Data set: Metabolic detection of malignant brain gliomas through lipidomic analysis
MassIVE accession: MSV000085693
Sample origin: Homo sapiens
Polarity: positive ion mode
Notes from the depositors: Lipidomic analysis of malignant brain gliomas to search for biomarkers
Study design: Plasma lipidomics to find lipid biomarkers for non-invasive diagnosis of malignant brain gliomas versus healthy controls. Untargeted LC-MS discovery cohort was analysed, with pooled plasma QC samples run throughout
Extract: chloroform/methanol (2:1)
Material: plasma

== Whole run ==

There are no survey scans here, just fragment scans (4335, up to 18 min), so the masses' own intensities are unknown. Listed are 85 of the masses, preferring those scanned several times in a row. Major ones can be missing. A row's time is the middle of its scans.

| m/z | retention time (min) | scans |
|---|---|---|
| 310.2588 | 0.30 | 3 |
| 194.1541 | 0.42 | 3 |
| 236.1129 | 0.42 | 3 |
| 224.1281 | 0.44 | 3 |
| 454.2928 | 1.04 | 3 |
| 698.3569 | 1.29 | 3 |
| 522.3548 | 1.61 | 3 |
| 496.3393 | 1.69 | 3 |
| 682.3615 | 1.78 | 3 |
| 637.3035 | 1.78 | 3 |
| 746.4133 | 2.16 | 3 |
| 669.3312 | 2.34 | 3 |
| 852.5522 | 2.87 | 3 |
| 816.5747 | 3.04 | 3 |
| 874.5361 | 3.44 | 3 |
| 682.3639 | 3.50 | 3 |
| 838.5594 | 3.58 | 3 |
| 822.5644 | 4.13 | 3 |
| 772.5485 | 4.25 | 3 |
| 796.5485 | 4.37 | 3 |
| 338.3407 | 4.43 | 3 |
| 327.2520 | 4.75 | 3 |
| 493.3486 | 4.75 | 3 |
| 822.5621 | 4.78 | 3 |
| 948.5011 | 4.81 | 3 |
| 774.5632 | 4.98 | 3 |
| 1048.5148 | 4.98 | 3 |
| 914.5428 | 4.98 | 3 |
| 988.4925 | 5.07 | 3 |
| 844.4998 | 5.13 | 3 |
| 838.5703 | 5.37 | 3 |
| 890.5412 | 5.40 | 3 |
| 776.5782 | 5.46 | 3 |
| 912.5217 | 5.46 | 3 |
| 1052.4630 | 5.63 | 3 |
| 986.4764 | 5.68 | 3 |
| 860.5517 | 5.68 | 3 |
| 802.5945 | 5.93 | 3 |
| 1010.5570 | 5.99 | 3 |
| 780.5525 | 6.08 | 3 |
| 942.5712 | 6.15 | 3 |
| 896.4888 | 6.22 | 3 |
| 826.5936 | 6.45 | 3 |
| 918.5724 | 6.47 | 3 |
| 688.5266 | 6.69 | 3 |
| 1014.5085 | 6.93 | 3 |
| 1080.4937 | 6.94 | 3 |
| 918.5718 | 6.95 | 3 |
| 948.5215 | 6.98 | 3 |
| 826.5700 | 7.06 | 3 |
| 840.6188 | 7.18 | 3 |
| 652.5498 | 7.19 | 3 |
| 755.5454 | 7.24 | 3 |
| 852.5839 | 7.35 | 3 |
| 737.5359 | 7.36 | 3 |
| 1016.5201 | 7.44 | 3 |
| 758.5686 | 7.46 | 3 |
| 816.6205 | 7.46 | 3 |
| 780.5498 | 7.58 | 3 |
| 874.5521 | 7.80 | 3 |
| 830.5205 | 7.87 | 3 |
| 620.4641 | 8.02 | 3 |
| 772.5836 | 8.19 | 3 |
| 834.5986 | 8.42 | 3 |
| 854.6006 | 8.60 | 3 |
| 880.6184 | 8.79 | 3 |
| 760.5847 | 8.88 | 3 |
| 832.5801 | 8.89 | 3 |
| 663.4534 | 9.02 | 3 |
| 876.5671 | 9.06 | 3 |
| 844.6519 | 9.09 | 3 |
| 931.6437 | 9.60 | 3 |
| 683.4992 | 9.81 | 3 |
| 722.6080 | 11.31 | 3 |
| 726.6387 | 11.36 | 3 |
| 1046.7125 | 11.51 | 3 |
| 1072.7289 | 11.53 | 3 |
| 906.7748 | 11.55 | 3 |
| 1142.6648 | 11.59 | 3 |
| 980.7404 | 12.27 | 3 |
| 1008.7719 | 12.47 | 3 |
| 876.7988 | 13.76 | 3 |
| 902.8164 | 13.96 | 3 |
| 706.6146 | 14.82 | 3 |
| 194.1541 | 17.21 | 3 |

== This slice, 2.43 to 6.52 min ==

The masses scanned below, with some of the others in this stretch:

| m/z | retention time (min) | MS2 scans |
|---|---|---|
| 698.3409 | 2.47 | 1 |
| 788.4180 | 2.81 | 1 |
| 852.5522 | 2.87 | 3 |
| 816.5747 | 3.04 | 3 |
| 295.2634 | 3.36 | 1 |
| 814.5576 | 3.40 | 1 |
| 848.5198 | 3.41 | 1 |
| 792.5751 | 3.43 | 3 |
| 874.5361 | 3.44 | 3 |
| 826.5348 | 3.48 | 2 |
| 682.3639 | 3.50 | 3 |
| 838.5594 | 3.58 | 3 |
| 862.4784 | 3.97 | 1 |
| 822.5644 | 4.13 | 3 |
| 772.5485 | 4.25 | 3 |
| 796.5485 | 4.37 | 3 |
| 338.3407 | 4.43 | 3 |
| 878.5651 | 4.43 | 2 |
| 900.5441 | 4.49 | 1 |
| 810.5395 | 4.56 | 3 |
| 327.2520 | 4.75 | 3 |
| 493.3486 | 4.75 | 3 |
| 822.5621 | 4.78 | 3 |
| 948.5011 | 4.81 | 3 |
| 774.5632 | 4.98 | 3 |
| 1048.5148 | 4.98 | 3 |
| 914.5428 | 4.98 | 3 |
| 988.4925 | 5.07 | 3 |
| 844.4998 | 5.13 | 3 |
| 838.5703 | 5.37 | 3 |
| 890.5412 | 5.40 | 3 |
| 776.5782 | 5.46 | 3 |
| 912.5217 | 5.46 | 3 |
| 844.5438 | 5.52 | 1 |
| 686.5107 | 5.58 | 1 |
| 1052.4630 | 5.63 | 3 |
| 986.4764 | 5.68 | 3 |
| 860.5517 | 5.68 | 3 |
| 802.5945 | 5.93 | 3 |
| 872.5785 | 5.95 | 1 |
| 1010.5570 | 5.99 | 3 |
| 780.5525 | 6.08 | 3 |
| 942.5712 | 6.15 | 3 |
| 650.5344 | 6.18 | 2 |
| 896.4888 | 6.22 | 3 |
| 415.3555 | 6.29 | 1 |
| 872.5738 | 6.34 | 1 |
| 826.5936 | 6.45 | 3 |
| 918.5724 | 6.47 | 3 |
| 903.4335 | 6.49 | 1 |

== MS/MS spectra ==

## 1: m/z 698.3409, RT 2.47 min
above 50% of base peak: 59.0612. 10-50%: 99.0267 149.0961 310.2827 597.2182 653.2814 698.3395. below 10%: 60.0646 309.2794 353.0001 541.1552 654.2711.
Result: Formula only (level 4): C37H44FN9O2S, [M+H]+.
Annotated peaks:
  59.0612: C2H7N2+
  99.0267: C5H7S+
  541.1552: C27H22FN8O2S+
  597.2182: C31H30FN8O2S+
  653.2814: C35H38FN8O2S+ (C2H7N lost)
  698.3395: precursor

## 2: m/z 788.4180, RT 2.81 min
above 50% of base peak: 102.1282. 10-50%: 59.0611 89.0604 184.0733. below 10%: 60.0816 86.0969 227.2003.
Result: Small ions: 102.1282 C6H16N+, 89.0604 C4H9O2+, 86.0969 C5H12N+, 60.0816 C3H10N+, 59.0611 C2H7N2+.

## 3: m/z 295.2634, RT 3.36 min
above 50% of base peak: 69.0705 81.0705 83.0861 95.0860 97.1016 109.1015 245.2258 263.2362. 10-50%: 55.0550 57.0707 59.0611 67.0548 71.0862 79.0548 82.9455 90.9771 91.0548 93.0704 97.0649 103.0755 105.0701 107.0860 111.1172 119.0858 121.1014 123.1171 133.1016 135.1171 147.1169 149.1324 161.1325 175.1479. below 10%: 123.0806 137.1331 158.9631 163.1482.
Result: Ion formula C19H35O2+; adduct and structure open.
Annotated peaks:
  55.0550: C4H7+
  57.0707: C4H9+
  67.0548: C5H7+
  69.0705: C5H9+
  71.0862: C5H11+
  79.0548: C6H7+
  81.0705: C6H9+
  83.0861: C6H11+
  91.0548: C7H7+
  93.0704: C7H9+
  95.0860: C7H11+
  97.0649: C6H9O+
  97.1016: C7H13+
  103.0755: C5H11O2+
  105.0701: C8H9+
  107.0860: C8H11+
  109.1015: C8H13+
  111.1172: C8H15+
  119.0858: C9H11+
  121.1014: C9H13+
  123.0806: C8H11O+
  123.1171: C9H15+
  133.1016: C10H13+
  135.1171: C10H15+
  137.1331: C10H17+
  147.1169: C11H15+
  149.1324: C11H17+
  161.1325: C12H17+
  163.1482: C12H19+
  245.2258: C18H29+
  263.2362: C18H31O+ (CH4O lost)

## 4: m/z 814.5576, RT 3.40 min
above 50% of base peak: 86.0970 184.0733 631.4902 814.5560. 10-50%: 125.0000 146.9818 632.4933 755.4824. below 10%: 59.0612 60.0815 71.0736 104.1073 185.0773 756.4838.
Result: Ion formula C42H82NNaO10P+; adduct and structure open.
Annotated peaks:
  60.0815: C3H10N+
  86.0970: C5H12N+
  104.1073: C5H14NO+
  146.9818: C2H5NaO4P+
  755.4824: C39H73NaO10P+ (C3H9N lost)
  814.5560: precursor

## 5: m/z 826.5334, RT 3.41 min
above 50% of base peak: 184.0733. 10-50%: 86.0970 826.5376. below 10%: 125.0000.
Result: Level 3: PC 40:10 | C48H76NO8P | [M+H]+. Only the total of carbons and double bonds is known.
Annotated peaks:
  86.0970: C5H12N+
  125.0000: C2H6O4P+
  826.5376: precursor

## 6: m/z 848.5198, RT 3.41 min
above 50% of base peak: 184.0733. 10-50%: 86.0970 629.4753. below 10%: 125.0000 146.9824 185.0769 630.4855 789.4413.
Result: Elutes with scan 5, and together they fit one molecule, C48H76NO8P, as [M+H]+ there and [M+Na]+ here. So this ion is probably C48H76NNaO8P+.
Annotated peaks:
  86.0970: C5H12N+
  146.9824: C2H5NaO4P+

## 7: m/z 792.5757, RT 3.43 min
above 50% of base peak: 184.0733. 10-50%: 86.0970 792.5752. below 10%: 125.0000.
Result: [M+H]+ of PC 34:1;O2, C42H82NO10P.
Annotated peaks:
  86.0970: C5H12N+
  125.0000: C2H6O4P+
  792.5752: precursor

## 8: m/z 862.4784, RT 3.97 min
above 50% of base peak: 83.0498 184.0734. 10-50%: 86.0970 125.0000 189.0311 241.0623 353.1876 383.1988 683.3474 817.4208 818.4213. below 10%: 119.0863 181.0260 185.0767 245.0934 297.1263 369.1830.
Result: Mass differences fit C2H7N to 817.4208. Small ions: 86.0970 C5H12N+, 83.0498 C5H7O+.

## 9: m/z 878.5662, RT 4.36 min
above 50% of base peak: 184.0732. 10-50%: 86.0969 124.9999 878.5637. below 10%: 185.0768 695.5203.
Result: Likely the lipid PC 44:12 (C52H80NO8P, [M+H]+).
Annotated peaks:
  86.0969: C5H12N+
  124.9999: C2H6O4P+
  878.5637: precursor

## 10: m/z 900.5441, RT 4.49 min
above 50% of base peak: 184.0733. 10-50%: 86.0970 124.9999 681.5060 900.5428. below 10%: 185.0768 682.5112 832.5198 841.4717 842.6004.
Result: Comes out with scan 9, and the two masses fit one molecule, C52H80NO8P, as [M+H]+ there and [M+Na]+ here. So this ion is probably C52H80NNaO8P+.
Annotated peaks:
  86.0970: C5H12N+

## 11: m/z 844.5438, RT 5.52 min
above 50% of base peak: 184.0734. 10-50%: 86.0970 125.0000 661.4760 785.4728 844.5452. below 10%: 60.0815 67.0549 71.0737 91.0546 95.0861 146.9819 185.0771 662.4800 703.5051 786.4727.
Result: Ion formula probably C46H80NNaO9P+.
Annotated peaks:
  60.0815: C3H10N+
  67.0549: C5H7+
  86.0970: C5H12N+
  91.0546: C7H7+
  95.0861: C7H11+
  146.9819: C2H5NaO4P+
  785.4728: C43H71NaO9P+ (C3H9N lost)
  786.4727: C42H70NNaO9P+ (C4H10 lost)
  844.5452: precursor

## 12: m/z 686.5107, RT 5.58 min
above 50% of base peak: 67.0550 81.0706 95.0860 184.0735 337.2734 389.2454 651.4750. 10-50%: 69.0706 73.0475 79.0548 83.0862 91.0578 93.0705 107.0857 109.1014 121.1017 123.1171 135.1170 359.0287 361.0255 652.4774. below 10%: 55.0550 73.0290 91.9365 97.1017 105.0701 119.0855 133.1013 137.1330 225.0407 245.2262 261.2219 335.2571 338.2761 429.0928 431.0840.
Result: Level 3: PC O-30:3 | C38H72NO7P | [M+H]+. Sum composition; the individual chains are not resolved.
Annotated peaks:
  55.0550: C4H7+
  67.0550: C5H7+
  69.0706: C5H9+
  73.0290: C3H5O2+
  79.0548: C6H7+
  81.0706: C6H9+
  83.0862: C6H11+
  93.0705: C7H9+
  95.0860: C7H11+
  97.1017: C7H13+
  105.0701: C8H9+
  107.0857: C8H11+
  109.1014: C8H13+
  119.0855: C9H11+
  121.1017: C9H13+
  123.1171: C9H15+
  133.1013: C10H13+
  135.1170: C10H15+
  137.1330: C10H17+
  245.2262: C18H29+
  261.2219: C18H29O+
  335.2571: C21H35O3+
  337.2734: C21H37O3+
  389.2454: C20H38O5P+
  651.4750: C38H68O6P+ (H2O + NH3 lost)

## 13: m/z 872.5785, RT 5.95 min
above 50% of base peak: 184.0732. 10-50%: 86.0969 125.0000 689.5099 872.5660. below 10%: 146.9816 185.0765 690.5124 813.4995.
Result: Ion formula C48H84NNaO9P+; adduct and structure open. This ion alone may not settle the call.
Annotated peaks:
  86.0969: C5H12N+
  146.9816: C2H5NaO4P+

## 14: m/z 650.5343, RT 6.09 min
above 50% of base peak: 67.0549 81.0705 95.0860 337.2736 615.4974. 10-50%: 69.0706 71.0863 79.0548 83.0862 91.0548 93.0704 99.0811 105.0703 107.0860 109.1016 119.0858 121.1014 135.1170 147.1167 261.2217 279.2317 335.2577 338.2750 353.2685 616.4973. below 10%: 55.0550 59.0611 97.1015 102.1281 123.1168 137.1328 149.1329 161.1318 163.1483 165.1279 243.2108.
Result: Ion formula C39H72NO6+; adduct and structure open. Likely class: Glycerolipids.
Annotated peaks:
  55.0550: C4H7+
  67.0549: C5H7+
  69.0706: C5H9+
  71.0863: C5H11+
  79.0548: C6H7+
  81.0705: C6H9+
  83.0862: C6H11+
  91.0548: C7H7+
  93.0704: C7H9+
  95.0860: C7H11+
  97.1015: C7H13+
  99.0811: C6H11O+
  105.0703: C8H9+
  107.0860: C8H11+
  109.1016: C8H13+
  119.0858: C9H11+
  121.1014: C9H13+
  123.1168: C9H15+
  135.1170: C10H15+
  137.1328: C10H17+
  147.1167: C11H15+
  149.1329: C11H17+
  163.1483: C12H19+
  165.1279: C11H17O+
  243.2108: C18H27+
  261.2217: C18H29O+
  279.2317: C18H31O2+
  335.2577: C21H35O3+
  337.2736: C21H37O3+
  353.2685: C21H37O4+
  615.4974: C39H67O5+ (H2O + NH3 lost)
  616.4973: C38H66NO5+

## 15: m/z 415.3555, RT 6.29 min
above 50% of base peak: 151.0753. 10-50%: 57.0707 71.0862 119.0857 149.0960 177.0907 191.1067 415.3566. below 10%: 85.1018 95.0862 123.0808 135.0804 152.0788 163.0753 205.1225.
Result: Ion formula C28H47O2+; adduct and structure open.
Chance of each structure for C28H46O2 [M+H]+:
  CC(C)=CCCC(C)CCCC(C)CCCC1(C)CCc2cc(O)c(C)c(C)c2O1: 0.23
  CC(=CCCC1(C)CCc2c(C)c(O)cc(C)c2O1)CCCC(C)CCCC(C)C: 0.16
  CC(=CCC1=C(C)C(=O)C=C(C)C1=O)CCCC(C)CCCC(C)CCCC(C)C: 0.03
  something else: 0.58
Annotated peaks:
  57.0707: C4H9+
  71.0862: C5H11+
  85.1018: C6H13+
  95.0862: C7H11+
  119.0857: C9H11+
  123.0808: C8H11O+
  135.0804: C9H11O+
  149.0960: C10H13O+
  151.0753: C9H11O2+
  163.0753: C10H11O2+
  177.0907: C11H13O2+
  191.1067: C12H15O2+
  205.1225: C13H17O2+
  415.3566: precursor

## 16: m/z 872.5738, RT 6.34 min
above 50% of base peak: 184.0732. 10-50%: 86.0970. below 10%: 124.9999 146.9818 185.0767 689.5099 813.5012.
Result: Likely the lipid PC 42:9;O (C50H82NO9P, [M+H]+).
Annotated peaks:
  86.0970: C5H12N+
  124.9999: C2H6O4P+

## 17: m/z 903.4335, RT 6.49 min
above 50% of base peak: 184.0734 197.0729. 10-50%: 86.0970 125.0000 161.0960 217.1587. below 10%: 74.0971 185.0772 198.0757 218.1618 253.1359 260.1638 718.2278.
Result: Small ions: 86.0970 C5H12N+, 74.0971 C4H12N+.

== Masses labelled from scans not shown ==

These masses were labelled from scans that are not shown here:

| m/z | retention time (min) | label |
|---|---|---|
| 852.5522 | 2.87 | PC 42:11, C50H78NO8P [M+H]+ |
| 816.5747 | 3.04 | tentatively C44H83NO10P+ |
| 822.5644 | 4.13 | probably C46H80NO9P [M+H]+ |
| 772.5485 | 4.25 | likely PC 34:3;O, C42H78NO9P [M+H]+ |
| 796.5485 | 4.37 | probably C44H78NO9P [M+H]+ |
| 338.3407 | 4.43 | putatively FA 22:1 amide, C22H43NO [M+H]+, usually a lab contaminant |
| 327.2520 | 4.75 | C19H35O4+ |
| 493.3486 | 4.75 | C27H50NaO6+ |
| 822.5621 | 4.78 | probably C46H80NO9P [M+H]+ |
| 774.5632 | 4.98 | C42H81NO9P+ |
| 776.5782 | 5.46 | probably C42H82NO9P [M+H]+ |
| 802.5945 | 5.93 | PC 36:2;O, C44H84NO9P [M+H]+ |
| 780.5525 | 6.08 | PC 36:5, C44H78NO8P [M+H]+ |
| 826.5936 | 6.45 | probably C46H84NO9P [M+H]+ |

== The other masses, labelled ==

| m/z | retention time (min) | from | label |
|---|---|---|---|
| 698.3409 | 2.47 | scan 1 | probably C37H44FN9O2S [M+H]+ |
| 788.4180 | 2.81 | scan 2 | unassigned |
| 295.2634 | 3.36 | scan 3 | C19H35O2+ |
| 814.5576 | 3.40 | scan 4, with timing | probably [M+Na]+ of the molecule that gives 792.5751 (PC 34:1;O2) |
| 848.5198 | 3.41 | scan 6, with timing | probably [M+Na]+ of the molecule that gives 826.5348 (PC 40:10) |
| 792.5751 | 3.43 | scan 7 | PC 34:1;O2, C42H82NO10P [M+H]+ |
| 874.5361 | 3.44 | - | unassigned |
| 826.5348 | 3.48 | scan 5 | PC 40:10, C48H76NO8P [M+H]+ |
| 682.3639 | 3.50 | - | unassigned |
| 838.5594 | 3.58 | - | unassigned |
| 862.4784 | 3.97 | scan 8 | unassigned |
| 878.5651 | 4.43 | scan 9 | likely PC 44:12, C52H80NO8P [M+H]+ |
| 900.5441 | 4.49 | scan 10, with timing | probably [M+Na]+ of the molecule that gives 878.5651 (likely PC 44:12) |
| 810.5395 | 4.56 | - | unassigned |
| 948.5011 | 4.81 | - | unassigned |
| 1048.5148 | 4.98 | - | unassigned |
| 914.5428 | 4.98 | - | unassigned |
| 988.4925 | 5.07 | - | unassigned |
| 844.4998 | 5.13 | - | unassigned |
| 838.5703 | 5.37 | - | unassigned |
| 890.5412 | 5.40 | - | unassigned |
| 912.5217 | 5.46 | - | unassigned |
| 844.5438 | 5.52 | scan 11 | tentatively C46H80NNaO9P+ |
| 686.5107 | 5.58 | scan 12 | PC O-30:3, C38H72NO7P [M+H]+ |
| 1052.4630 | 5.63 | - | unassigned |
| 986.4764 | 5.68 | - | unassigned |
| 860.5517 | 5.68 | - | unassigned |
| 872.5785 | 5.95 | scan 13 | probably C48H84NNaO9P+ |
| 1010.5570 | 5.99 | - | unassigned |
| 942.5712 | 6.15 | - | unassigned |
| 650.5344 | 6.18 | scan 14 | C39H72NO6+ |
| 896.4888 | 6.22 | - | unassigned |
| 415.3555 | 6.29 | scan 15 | C28H47O2+ |
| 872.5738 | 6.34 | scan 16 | likely PC 42:9;O, C50H82NO9P [M+H]+ |
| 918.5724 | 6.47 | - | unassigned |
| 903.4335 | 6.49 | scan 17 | unassigned |

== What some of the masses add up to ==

- At 3.43 min, 2 masses probably come from one molecule, PC 34:1;O2 (C42H82NO10P): 792.5751 [M+H]+ and 814.5576 [M+Na]+.
- At 3.48 min, 2 masses probably come from one molecule, PC 40:10 (C48H76NO8P): 826.5348 [M+H]+ and 848.5198 [M+Na]+.
- At 4.43 min, 2 masses probably come from one molecule, likely PC 44:12 (C52H80NO8P): 878.5651 [M+H]+ and 900.5441 [M+Na]+.